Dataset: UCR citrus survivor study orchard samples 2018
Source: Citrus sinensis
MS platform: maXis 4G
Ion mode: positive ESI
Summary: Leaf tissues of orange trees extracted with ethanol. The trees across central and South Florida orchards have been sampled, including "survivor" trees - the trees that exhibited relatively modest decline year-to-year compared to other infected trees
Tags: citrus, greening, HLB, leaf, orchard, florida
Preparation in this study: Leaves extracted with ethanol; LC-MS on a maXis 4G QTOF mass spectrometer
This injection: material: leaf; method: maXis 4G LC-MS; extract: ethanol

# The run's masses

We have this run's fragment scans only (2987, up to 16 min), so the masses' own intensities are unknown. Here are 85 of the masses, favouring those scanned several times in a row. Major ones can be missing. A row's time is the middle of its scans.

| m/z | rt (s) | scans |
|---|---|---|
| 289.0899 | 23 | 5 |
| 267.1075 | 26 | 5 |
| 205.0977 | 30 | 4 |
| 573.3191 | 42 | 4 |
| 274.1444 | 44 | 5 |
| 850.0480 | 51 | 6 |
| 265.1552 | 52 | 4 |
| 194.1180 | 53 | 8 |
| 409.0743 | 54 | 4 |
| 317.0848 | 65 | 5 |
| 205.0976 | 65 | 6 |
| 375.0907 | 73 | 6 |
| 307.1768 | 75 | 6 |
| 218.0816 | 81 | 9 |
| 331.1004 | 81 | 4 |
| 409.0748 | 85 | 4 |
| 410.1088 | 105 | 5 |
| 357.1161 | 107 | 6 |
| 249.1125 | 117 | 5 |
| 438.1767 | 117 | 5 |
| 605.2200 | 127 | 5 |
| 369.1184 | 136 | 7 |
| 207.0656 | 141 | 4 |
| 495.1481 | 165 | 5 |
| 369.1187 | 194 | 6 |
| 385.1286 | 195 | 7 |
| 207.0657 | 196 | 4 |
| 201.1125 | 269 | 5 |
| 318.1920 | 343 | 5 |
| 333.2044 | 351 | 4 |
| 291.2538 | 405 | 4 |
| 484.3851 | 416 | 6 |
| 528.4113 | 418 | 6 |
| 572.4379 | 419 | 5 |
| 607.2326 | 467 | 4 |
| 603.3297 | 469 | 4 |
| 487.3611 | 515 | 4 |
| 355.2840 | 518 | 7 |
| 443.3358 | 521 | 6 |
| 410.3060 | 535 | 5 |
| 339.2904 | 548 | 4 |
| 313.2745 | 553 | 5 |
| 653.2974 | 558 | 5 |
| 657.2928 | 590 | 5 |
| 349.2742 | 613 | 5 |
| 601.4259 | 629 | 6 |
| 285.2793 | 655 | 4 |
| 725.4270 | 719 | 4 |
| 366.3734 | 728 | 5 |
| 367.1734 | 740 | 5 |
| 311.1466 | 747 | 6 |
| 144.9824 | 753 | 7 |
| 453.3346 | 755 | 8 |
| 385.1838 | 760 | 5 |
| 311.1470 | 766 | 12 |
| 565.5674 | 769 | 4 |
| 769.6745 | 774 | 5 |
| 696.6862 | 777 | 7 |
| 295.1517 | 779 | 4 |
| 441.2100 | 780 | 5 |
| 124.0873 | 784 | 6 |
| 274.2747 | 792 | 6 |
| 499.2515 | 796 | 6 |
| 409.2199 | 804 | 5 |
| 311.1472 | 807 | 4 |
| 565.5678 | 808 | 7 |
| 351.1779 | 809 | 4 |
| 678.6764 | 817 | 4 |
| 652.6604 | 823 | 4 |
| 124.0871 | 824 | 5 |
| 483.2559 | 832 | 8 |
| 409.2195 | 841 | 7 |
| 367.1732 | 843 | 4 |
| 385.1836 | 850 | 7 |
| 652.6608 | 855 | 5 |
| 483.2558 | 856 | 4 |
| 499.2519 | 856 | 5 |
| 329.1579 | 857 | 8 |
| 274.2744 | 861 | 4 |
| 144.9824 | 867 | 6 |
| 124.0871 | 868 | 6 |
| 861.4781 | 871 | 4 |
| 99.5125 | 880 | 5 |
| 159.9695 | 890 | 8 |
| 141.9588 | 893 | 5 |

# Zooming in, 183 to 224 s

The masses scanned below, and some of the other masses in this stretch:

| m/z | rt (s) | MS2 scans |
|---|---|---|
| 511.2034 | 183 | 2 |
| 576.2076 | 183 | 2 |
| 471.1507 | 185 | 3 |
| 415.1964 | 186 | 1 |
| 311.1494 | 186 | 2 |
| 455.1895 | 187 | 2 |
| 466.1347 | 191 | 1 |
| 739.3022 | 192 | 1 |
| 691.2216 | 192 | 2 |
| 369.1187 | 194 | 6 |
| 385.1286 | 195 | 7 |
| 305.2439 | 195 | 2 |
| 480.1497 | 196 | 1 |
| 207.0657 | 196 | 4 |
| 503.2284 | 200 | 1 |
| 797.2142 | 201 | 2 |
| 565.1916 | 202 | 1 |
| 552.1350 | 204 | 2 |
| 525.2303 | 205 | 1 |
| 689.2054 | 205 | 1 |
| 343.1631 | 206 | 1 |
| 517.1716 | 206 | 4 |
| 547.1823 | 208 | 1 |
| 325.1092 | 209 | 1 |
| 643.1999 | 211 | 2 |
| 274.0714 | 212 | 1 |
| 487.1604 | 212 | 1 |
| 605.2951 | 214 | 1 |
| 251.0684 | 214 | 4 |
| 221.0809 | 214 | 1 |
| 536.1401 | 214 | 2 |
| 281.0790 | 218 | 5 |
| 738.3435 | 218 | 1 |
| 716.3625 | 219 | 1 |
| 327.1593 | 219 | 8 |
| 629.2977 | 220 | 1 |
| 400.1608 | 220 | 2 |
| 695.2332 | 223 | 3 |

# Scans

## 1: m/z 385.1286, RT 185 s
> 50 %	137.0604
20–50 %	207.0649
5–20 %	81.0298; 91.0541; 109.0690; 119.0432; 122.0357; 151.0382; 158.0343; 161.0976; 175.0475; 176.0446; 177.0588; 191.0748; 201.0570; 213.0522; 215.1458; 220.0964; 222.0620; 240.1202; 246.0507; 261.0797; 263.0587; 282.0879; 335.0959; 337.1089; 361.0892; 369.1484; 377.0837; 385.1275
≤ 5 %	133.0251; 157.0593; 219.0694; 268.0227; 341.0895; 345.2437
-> Composition C21H21O7+; not identified further.
Fragment ions:
- 91.0541 = C7H7+
- 137.0604 = C8H9O2+
- 151.0382 = C8H7O3+
- 207.0649 = C11H11O4+
- 385.1275 = C21H21O7+ (precursor)

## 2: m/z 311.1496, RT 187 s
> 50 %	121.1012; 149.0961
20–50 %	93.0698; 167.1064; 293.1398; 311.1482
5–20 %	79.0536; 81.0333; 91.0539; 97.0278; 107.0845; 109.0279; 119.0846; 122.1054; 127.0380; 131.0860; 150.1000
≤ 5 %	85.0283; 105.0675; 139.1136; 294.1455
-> Composition C16H23O6+; not identified further.
Fragment ions:
- 79.0536 = C6H7+
- 81.0333 = C5H5O+
- 85.0283 = C4H5O2+
- 91.0539 = C7H7+
- 93.0698 = C7H9+
- 97.0278 = C5H5O2+
- 109.0279 = C6H5O2+
- 121.1012 = C9H13+
- 131.0860 = C10H11+
- 149.0961 = C10H13O+
- 167.1064 = C10H15O2+
- 311.1482 = C16H23O6+ (precursor)

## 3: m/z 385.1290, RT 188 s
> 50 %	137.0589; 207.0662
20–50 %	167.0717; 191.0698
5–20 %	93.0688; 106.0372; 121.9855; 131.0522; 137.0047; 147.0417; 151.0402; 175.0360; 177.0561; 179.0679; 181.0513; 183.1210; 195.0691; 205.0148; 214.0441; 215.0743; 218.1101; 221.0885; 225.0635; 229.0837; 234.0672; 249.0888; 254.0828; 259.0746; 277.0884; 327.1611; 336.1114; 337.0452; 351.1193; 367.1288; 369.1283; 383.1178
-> Composition C21H21O7+; not identified further.
Fragment ions:
- 137.0589 = C8H9O2+
- 191.0698 = C11H11O3+
- 207.0662 = C11H11O4+
- 234.0672 = C16H10O2+•
- 259.0746 = C18H11O2+

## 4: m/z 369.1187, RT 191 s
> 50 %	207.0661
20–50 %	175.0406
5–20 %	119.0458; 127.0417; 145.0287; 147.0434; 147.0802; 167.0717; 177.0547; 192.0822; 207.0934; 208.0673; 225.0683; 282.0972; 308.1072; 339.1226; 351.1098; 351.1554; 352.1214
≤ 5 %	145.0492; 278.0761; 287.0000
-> Composition C17H21O9+; not identified further. Class: Cinnamic acids and derivatives.
Fragment ions:
- 145.0287 = C9H5O2+
- 145.0492 = C6H9O4+
- 147.0434 = C9H7O2+
- 147.0802 = C10H11O+
- 177.0547 = C10H9O3+
- 207.0661 = C11H11O4+

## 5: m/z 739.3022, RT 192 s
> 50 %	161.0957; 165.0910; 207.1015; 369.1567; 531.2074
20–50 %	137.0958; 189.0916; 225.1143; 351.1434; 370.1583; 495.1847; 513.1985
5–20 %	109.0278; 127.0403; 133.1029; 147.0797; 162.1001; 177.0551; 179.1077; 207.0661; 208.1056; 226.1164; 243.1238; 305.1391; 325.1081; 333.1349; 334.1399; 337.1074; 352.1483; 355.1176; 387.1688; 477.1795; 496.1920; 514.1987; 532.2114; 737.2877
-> Small ions: 161.0957 C11H13O+, 137.0958 C9H13O+. No confident formula. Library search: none.

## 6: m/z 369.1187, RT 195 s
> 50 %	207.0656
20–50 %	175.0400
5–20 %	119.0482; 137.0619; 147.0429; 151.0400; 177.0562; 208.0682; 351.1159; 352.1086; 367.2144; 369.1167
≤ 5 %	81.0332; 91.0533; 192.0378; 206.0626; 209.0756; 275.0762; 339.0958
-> C17H21O9+; most likely C17H20O9 as [M+H]+. No structure assigned. Class: Cinnamic acids and derivatives.
Chance of each structure for C17H22O10 [M+H-H2O]+:
- Sinapoylhexoside, COc1cc(C=CC(=O)OC2OC(CO)C(O)C(O)C2O)cc(OC)c1O 0.10
- other 0.90
Fragment ions:
- 81.0332 = C5H5O+
- 151.0400 = C8H7O3+
- 175.0400 = C10H7O3+
- 207.0656 = C11H11O4+
- 275.0762 = C11H15O8+
- 369.1167 = C17H21O9+ (precursor)

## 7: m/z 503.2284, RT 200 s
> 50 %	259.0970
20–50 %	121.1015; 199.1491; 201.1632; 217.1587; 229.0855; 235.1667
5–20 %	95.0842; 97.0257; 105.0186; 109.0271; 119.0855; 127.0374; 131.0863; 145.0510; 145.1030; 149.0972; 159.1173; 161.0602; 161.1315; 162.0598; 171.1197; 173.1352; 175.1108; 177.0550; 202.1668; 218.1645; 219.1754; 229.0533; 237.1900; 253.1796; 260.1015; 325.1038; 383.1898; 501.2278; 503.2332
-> Tentative composition C27H35O9+.
Fragment ions:
- 105.0186 = C3H5O4+
- 119.0855 = C9H11+
- 121.1015 = C9H13+
- 131.0863 = C10H11+
- 149.0972 = C10H13O+
- 159.1173 = C12H15+
- 161.0602 = C10H9O2+
- 177.0550 = C10H9O3+
- 199.1491 = C15H19+
- 201.1632 = C15H21+
- 217.1587 = C15H21O+
- 219.1754 = C15H23O+
- 229.0855 = C14H13O3+
- 253.1796 = C15H25O3+
- 259.0970 = C15H15O4+

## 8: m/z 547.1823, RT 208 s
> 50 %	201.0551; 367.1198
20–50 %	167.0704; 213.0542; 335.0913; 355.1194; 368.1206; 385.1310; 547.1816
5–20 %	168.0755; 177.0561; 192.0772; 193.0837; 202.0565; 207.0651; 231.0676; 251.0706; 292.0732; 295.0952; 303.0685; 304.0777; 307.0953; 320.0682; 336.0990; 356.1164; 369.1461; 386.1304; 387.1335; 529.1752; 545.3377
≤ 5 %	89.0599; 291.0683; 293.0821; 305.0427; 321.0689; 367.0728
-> Tentative composition C27H31O12+.

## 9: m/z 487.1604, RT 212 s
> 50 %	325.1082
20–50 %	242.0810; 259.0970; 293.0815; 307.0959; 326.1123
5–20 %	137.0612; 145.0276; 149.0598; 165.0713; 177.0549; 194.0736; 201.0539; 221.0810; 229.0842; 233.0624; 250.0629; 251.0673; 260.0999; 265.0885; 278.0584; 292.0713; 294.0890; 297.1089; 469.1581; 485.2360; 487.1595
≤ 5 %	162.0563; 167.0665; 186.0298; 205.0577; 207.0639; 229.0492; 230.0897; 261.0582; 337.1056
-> Composition C25H27O10+; not identified further. A better scan would help confirm this.
Fragment ions:
- 145.0276 = C9H5O2+
- 149.0598 = C9H9O2+
- 177.0549 = C10H9O3+
- 201.0539 = C12H9O3+
- 221.0810 = C12H13O4+
- 229.0492 = C13H9O4+
- 259.0970 = C15H15O4+
- 293.0815 = C18H13O4+
- 307.0959 = C19H15O4+
- 325.1082 = C19H17O5+
- 487.1595 = C25H27O10+ (precursor)

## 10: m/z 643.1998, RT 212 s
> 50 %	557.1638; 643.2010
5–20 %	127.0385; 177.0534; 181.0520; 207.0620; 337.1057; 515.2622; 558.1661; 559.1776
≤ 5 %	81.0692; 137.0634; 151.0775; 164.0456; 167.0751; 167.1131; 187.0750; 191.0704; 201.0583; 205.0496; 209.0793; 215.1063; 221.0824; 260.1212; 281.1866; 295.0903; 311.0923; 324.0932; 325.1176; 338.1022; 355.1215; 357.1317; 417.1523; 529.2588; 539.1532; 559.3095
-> [M+Na]+ of C30H36O14; a weak lead is COc1cc(C2Oc3c(OC)cc(C=CC(=O)OCC4OC(OC(C)(C)C(=O)O)C(O)C(O)C4O)cc3C2CO)ccc1O or something close to it. Class: 2-arylbenzofuran flavonoids.
Fragment ions:
- 81.0692 = C6H9+
- 127.0385 = C6H7O3+
- 177.0534 = C8H10NaO3+
- 187.0750 = C12H11O2+
- 191.0704 = C11H11O3+
- 205.0496 = C11H9O4+
- 207.0620 = C9H12NaO4+
- 209.0793 = C9H14NaO4+
- 215.1063 = C14H15O2+
- 311.0923 = C18H15O5+
- 337.1057 = C18H18NaO5+
- 355.1215 = C11H24NaO11+
- 357.1317 = C18H22NaO6+
- 417.1523 = C20H26NaO8+
- 539.1532 = C26H28NaO11+
- 557.1638 = C26H30NaO12+
- 559.1776 = C26H32NaO12+
- 643.2010 = C30H36NaO14+ (precursor)

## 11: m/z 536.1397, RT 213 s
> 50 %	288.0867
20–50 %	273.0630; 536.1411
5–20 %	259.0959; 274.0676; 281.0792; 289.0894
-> Tentative composition C24H26NO13+.
Fragment ions:
- 259.0959 = C15H15O4+
- 273.0630 = C14H11NO5+•
- 288.0867 = C15H14NO5+
- 536.1411 = C24H26NO13+ (precursor)

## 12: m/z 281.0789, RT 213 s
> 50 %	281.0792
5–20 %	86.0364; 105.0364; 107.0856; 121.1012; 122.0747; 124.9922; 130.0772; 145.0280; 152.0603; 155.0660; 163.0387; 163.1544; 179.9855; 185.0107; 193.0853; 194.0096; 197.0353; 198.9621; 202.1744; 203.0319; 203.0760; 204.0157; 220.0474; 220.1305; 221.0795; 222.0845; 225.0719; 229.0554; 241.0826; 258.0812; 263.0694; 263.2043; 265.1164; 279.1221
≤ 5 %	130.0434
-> Tentative composition C15H14NaO4+.

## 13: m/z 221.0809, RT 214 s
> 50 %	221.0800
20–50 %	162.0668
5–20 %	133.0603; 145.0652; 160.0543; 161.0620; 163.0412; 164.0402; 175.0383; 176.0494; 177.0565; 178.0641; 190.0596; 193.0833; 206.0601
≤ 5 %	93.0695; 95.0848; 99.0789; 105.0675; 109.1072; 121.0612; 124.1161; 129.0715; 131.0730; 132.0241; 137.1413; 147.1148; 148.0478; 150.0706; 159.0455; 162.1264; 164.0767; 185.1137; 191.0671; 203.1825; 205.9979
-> Composition C12H13O4+; not identified further.

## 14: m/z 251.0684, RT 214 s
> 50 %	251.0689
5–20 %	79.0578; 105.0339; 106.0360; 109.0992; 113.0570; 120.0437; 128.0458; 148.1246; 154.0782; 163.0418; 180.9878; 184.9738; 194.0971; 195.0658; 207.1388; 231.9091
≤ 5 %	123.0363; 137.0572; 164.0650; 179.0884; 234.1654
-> Tentative composition C14H12NaO3+. May be an in-source fragment.

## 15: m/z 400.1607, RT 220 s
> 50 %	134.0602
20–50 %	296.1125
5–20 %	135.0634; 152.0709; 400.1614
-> Tentative composition C18H26NO9+.
Chance of each structure for C18H25NO9 [M+H]+:
- CNc1ccccc1C(=O)OCC1OC(OC(C)(C)C(=O)O)C(O)C(O)C1O (in silico) 0.11
- other 0.89
Fragment ions:
- 134.0602 = C8H8NO+
- 152.0709 = C8H10NO2+
- 296.1125 = C14H18NO6+
- 400.1614 = C18H26NO9+ (precursor)

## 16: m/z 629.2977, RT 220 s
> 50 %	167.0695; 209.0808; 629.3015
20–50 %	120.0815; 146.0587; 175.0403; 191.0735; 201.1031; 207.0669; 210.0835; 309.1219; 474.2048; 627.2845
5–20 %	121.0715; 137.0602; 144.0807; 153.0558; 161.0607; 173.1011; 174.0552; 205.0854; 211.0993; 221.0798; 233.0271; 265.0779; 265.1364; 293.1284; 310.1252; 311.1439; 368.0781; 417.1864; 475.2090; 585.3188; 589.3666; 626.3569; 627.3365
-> Small ions: 144.0807 C10H10N+, 137.0602 C8H9O2+. No confident formula. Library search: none.

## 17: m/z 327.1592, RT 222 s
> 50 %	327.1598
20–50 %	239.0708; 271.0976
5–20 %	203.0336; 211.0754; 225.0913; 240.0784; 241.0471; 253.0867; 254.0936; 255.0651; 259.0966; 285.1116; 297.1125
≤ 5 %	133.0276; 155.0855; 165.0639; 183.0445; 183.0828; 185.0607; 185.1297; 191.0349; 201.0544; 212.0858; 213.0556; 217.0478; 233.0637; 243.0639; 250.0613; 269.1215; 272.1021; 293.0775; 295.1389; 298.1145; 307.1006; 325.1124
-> C20H23O4+; most likely C20H22O4 as [M+H]+. No structure assigned.
Chance of each structure for C20H22O4 [M+H]+:
- Dentatin, C=CC(C)(C)c1c2c(c(OC)c3ccc(=O)oc13)C=CC(C)(C)O2 0.29
- C=CC(C)(C)c1c(OC)c2c(c3ccc(=O)oc13)OC(C)(C)C=C2 0.17
- other 0.54
Fragment ions:
- 133.0276 = C8H5O2+
- 155.0855 = C12H11+
- 183.0445 = C12H7O2+
- 185.0607 = C12H9O2+
- 191.0349 = C10H7O4+
- 201.0544 = C12H9O3+
- 203.0336 = C11H7O4+
- 211.0754 = C14H11O2+
- 213.0556 = C13H9O3+
- 225.0913 = C15H13O2+
- 239.0708 = C15H11O3+
- 240.0784 = C15H12O3+•
- 253.0867 = C16H13O3+
- 254.0936 = C16H14O3+•
- 255.0651 = C15H11O4+
- 259.0966 = C15H15O4+
- 271.0976 = C16H15O4+
- 285.1116 = C17H17O4+
- 297.1125 = C18H17O4+
- 327.1598 = C20H23O4+ (precursor)

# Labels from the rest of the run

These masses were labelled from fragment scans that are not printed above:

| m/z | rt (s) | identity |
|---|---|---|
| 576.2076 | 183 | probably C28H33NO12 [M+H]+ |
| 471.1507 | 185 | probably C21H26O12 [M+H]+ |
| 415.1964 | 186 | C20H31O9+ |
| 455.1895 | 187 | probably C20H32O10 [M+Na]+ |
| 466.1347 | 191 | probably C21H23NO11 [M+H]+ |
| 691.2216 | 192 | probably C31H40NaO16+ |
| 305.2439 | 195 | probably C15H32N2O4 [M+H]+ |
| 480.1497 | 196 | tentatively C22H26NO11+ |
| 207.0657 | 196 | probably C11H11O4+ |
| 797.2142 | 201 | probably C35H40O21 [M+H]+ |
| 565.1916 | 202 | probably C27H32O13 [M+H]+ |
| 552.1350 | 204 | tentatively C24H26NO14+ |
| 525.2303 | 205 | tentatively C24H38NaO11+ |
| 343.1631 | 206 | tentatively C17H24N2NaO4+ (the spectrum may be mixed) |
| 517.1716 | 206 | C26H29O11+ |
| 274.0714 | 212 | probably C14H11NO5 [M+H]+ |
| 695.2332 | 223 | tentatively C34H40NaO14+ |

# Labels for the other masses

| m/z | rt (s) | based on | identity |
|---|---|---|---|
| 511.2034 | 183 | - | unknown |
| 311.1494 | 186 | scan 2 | C16H23O6+ |
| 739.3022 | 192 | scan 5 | unknown |
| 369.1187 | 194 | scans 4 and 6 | probably C17H20O9 [M+H]+ |
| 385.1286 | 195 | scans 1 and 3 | C21H21O7+ |
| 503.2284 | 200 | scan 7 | tentatively C27H35O9+ |
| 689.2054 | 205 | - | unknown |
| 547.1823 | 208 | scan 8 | tentatively C27H31O12+ |
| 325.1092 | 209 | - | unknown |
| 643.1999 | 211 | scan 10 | tentatively COc1cc(C2Oc3c(OC)cc(C=CC(=O)OCC4OC(OC(C)(C)C(=O)O)C(O)C(O)C4O)cc3C2CO)ccc1O or an isomer, C30H36O14 [M+Na]+ |
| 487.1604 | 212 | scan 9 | probably C25H27O10+ |
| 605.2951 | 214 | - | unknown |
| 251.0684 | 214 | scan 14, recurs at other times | tentatively C14H12NaO3+ (perhaps background, or a peak's tail) |
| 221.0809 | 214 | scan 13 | probably C12H13O4+ |
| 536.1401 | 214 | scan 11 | tentatively C24H26NO13+ |
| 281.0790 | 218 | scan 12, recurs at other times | tentatively C15H14NaO4+ (perhaps background, or a peak's tail) |
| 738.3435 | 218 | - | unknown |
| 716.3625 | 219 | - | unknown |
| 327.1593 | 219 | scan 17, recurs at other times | probably C20H22O4 [M+H]+ (perhaps background, or a peak's tail) |
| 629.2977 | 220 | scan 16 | unknown |
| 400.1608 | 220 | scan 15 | tentatively C18H26NO9+ |